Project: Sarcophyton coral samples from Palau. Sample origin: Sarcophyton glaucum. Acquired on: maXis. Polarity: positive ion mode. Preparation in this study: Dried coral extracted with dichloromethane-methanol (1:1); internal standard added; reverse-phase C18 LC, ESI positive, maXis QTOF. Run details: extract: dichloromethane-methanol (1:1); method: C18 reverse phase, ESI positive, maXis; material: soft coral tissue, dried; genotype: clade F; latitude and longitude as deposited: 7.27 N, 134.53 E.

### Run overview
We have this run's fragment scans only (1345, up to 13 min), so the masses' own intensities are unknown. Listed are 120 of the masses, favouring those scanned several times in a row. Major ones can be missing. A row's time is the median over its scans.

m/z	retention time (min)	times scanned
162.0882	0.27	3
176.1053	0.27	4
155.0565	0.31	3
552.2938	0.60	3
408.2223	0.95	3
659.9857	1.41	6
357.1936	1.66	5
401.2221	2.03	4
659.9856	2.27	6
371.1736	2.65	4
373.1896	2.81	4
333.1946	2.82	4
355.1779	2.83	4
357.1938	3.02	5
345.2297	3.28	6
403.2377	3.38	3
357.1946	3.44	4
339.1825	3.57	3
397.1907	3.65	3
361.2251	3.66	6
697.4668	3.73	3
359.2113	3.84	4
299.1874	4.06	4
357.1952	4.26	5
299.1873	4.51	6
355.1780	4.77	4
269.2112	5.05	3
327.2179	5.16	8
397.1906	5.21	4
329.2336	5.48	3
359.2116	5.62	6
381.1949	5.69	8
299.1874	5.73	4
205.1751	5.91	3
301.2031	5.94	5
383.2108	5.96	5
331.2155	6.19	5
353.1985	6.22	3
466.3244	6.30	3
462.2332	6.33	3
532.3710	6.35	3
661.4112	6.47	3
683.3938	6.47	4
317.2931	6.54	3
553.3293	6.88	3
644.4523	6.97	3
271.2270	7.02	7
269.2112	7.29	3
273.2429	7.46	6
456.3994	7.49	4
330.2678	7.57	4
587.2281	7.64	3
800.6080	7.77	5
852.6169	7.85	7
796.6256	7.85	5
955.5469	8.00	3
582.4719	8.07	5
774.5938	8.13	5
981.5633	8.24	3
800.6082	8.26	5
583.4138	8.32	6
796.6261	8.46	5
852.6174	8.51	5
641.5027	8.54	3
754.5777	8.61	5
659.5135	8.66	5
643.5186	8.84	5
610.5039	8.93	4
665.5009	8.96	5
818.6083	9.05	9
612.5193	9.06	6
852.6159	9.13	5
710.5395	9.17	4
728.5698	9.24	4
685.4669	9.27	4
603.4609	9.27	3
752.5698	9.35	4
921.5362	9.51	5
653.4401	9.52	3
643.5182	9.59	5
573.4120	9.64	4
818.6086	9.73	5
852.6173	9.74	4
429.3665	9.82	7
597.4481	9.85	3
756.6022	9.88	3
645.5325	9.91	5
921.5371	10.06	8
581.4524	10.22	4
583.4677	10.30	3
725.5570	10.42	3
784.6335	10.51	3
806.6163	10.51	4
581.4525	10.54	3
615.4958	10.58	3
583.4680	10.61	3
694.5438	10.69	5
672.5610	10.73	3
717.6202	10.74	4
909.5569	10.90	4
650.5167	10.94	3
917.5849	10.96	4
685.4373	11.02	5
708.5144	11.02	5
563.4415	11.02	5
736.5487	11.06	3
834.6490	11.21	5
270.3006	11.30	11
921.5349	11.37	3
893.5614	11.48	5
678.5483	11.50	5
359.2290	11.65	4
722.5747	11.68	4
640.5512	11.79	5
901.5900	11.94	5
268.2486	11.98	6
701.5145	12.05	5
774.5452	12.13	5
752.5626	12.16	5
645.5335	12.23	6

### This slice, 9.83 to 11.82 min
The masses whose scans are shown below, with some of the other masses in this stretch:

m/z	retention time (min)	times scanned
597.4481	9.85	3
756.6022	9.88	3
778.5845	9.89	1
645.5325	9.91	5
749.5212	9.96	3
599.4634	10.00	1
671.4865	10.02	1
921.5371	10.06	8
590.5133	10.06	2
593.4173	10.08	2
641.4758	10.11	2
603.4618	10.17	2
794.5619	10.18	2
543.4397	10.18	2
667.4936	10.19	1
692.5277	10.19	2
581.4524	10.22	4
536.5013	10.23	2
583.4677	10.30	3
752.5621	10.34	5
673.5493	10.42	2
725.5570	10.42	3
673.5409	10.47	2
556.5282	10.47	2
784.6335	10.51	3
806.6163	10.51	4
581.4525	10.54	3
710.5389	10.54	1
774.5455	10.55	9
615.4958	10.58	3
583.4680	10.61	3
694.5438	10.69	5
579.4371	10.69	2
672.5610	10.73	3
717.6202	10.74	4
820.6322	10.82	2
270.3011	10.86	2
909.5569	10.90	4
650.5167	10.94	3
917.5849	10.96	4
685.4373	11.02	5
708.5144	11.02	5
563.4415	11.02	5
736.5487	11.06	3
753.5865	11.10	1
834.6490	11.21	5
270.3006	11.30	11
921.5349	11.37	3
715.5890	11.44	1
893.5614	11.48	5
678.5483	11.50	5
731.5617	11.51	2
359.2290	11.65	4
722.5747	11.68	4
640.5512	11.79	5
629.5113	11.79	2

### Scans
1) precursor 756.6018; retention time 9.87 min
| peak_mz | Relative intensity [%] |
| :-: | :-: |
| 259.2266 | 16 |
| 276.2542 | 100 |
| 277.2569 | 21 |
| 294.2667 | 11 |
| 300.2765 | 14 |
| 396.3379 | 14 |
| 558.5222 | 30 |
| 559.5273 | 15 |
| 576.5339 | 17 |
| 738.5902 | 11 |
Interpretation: Tentative composition C43H82NO9+. This scan alone may not settle the call. Confidence 0.71.
Peaks: m/z 738.5902 C43H80NO8+ loss of H2O; m/z 576.5339 C37H70NO3+ loss of C6H12O6; m/z 396.3379 C28H44O+•; m/z 276.2542 C15H34NO3+; m/z 259.2266 C15H31O3+

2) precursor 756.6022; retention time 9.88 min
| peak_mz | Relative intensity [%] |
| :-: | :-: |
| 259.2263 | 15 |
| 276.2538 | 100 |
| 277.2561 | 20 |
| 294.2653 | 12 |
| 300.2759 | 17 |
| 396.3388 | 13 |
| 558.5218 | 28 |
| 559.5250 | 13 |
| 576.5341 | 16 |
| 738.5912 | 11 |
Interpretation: Tentative composition C43H82NO9+. This scan alone may not settle the call. Confidence 0.72.
Peaks: m/z 576.5341 C37H70NO3+ loss of C6H12O6; m/z 396.3388 C28H44O+•; m/z 276.2538 C15H34NO3+; m/z 259.2263 C15H31O3+

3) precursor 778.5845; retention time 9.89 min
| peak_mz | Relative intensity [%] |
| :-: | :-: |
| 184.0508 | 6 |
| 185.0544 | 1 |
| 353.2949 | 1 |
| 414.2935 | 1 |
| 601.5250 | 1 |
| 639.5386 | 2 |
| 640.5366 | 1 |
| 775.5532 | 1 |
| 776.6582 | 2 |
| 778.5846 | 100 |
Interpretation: Tentative composition C43H81NNaO9+. Another ion of the same compound would help confirm this.

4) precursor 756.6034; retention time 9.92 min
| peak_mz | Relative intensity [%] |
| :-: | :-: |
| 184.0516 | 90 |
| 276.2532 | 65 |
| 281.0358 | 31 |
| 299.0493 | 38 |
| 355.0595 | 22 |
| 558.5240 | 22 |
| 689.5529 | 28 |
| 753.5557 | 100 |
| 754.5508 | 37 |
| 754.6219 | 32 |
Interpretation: Tentative composition C43H82NO9+. This scan alone may not settle the call.

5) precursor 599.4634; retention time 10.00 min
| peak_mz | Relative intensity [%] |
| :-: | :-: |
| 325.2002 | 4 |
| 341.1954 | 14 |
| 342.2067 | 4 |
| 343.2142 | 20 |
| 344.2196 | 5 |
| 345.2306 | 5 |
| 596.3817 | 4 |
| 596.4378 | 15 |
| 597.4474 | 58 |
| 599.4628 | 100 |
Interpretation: Candidate ion formulas, none certain: C33H63N2O7+, score 0.82. The first would be C33H62N2O7 as [M+H]+. If C33H63N2O7+: assigned product ions: 341.1954 C18H29O6+, 325.2002 C18H29O5+.

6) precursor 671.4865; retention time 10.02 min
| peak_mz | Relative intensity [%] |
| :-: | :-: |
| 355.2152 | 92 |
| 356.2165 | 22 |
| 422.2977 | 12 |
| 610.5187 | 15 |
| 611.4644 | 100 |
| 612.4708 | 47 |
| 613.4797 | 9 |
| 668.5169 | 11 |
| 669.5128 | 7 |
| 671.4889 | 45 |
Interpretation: [M+Na]+ of C39H68O7; a weak lead is Uvaricin, CCCCCCCCCCC(OC(C)=O)C1CCC(C2CCC(C(O)CCCCCCCCCCCCC3=CC(C)OC3=O)O2)O1 or something close to it.

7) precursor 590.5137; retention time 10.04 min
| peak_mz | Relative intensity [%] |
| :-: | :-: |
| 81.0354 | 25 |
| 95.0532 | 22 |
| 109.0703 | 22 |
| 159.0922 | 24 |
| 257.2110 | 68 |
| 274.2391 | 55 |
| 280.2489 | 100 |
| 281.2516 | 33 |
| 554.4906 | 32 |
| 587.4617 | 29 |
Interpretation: Neutral losses: 2 H2O to 554.4906.

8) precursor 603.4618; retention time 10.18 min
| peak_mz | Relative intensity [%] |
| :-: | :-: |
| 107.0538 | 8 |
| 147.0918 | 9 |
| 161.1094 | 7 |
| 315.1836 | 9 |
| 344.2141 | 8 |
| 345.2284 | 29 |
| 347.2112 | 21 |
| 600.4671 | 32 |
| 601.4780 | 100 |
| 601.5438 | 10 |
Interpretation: No annotation.

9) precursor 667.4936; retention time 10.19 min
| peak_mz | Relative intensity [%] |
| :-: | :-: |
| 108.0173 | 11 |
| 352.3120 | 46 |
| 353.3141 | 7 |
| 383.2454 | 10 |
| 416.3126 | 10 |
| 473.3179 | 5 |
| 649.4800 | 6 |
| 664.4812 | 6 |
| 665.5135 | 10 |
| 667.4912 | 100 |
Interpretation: Neutral losses: H2O to 649.4800.

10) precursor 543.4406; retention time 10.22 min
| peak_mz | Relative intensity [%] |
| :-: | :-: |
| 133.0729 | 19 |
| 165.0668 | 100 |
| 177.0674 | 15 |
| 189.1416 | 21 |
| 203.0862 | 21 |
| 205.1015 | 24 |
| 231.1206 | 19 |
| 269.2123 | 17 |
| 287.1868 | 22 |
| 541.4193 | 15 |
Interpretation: No confident match or formula.

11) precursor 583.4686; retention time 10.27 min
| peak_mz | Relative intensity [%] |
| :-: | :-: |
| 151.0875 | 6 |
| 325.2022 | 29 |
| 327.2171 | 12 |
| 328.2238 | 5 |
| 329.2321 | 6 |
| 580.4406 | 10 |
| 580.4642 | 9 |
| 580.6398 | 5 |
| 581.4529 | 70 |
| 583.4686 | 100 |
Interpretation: Candidate ion formulas, none certain: C33H63N2O6+, score 0.54. If C33H63N2O6+: peaks explained: 329.2321 C18H33O5+, 327.2171 C18H31O5+, 325.2022 C18H29O5+, 151.0875 C8H11N2O+.

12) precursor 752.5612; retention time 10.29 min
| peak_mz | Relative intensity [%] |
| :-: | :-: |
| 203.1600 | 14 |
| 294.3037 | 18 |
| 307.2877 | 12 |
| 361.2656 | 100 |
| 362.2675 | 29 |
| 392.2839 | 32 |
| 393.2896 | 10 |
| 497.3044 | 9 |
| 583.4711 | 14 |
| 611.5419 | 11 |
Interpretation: A weak lead: PE O-38:5, C43H78NO7P, [M+H]+. This scan alone may not settle the call. Confidence 0.53.
Peaks: m/z 611.5419 C41H71O3+ loss of C2H8NO4P; m/z 497.3044 C27H46O6P+

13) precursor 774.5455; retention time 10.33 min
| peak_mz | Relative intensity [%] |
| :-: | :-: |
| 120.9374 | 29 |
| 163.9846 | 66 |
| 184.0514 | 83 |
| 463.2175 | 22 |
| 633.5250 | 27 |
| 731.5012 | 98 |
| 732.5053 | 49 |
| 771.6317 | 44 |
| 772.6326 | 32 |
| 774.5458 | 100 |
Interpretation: Neutral losses: C2H8NO4P to 633.5250.

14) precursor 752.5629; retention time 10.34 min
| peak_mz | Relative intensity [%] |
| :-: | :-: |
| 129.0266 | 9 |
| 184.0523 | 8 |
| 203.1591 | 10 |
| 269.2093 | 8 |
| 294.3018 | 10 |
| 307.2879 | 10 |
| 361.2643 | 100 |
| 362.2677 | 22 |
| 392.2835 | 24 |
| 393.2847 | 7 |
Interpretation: Tentative composition C43H79NO7P+. This scan alone may not settle the call. Confidence 0.79.

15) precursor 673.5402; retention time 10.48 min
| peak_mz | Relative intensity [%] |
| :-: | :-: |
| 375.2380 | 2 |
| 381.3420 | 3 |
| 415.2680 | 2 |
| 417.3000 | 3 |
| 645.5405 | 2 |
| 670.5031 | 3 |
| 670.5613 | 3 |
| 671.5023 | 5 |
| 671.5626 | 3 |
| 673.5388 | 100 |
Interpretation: Tentative composition C42H73O6+. This scan alone may not settle the call.

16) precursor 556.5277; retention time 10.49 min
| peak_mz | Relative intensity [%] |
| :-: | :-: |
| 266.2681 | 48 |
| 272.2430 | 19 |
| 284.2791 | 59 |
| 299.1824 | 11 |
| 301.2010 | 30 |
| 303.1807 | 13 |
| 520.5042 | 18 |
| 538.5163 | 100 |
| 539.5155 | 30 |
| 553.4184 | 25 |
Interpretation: Neutral losses: H2O to 538.5163, 2 H2O to 520.5042.

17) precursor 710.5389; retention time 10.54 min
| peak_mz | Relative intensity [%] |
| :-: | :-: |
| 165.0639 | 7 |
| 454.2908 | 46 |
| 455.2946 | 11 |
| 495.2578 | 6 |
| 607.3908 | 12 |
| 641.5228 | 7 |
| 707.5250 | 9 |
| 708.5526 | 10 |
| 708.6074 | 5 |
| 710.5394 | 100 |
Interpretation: No confident match or formula.

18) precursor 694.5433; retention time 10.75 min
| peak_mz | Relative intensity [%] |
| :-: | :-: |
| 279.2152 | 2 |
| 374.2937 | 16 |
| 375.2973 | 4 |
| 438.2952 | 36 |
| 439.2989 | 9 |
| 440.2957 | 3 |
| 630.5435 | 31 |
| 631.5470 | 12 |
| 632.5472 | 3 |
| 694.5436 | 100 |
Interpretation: Reads as inorganic or metal-containing ion. This scan alone may not settle the call. Confidence 0.77.

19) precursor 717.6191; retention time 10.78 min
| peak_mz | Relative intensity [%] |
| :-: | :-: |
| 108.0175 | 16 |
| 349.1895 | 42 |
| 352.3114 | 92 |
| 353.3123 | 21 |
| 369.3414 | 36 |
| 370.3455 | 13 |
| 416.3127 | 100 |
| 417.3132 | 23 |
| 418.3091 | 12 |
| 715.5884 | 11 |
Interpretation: No annotation.

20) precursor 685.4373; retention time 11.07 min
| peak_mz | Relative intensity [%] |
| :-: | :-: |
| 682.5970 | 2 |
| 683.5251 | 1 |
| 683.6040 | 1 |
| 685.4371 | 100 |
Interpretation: The ion is C42H63NaO4P+. Another ion of the same compound would help confirm this.

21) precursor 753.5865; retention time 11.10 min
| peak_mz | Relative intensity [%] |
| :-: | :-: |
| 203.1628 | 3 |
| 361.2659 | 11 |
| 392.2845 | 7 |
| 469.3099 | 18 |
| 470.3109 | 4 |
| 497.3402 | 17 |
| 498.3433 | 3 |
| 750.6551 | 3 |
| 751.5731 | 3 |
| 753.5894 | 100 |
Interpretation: Not annotated.

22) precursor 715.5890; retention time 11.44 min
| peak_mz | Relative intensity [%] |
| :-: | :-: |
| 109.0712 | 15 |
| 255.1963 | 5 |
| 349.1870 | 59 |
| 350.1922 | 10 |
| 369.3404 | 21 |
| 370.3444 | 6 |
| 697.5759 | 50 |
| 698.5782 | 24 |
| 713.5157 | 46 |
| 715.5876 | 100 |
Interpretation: Tentative composition C45H79O6+. This scan alone may not settle the call.

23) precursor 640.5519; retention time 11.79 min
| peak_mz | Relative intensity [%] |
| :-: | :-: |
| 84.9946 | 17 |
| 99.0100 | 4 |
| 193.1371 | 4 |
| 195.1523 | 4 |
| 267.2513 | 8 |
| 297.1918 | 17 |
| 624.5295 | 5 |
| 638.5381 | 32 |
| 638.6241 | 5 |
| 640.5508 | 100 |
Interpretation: Unknown.

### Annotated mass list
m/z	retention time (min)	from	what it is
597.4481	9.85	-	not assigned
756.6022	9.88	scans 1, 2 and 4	tentatively C43H82NO9+
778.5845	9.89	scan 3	tentatively C43H81NNaO9+
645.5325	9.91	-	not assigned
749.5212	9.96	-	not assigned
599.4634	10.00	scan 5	not assigned
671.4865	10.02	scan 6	tentatively Uvaricin or an isomer, C39H68O7 [M+Na]+
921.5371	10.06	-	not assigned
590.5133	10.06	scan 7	not assigned
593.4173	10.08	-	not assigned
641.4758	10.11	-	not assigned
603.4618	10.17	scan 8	not assigned
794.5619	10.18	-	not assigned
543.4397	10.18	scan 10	not assigned
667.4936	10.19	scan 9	not assigned
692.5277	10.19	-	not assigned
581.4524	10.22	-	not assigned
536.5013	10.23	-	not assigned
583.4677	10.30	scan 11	not assigned
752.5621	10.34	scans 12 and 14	tentatively PE O-38:5, C43H78NO7P [M+H]+
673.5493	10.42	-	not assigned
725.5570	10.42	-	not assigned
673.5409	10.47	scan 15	tentatively C42H73O6+
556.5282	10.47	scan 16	not assigned
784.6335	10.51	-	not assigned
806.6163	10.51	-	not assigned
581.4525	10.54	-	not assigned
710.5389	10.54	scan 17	not assigned
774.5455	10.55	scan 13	not assigned
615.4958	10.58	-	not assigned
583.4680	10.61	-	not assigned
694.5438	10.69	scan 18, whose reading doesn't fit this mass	not assigned
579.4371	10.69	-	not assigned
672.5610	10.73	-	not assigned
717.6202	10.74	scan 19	not assigned
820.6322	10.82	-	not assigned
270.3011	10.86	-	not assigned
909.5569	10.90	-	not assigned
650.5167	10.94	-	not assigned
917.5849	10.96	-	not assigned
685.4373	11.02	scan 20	probably C42H63NaO4P+
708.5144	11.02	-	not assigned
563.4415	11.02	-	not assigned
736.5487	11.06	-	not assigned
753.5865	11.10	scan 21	not assigned
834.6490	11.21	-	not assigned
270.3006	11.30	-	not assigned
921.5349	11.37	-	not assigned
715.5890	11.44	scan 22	tentatively C45H79O6+
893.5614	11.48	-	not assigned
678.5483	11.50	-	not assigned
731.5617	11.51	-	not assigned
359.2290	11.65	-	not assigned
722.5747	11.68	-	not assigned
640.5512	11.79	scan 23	not assigned
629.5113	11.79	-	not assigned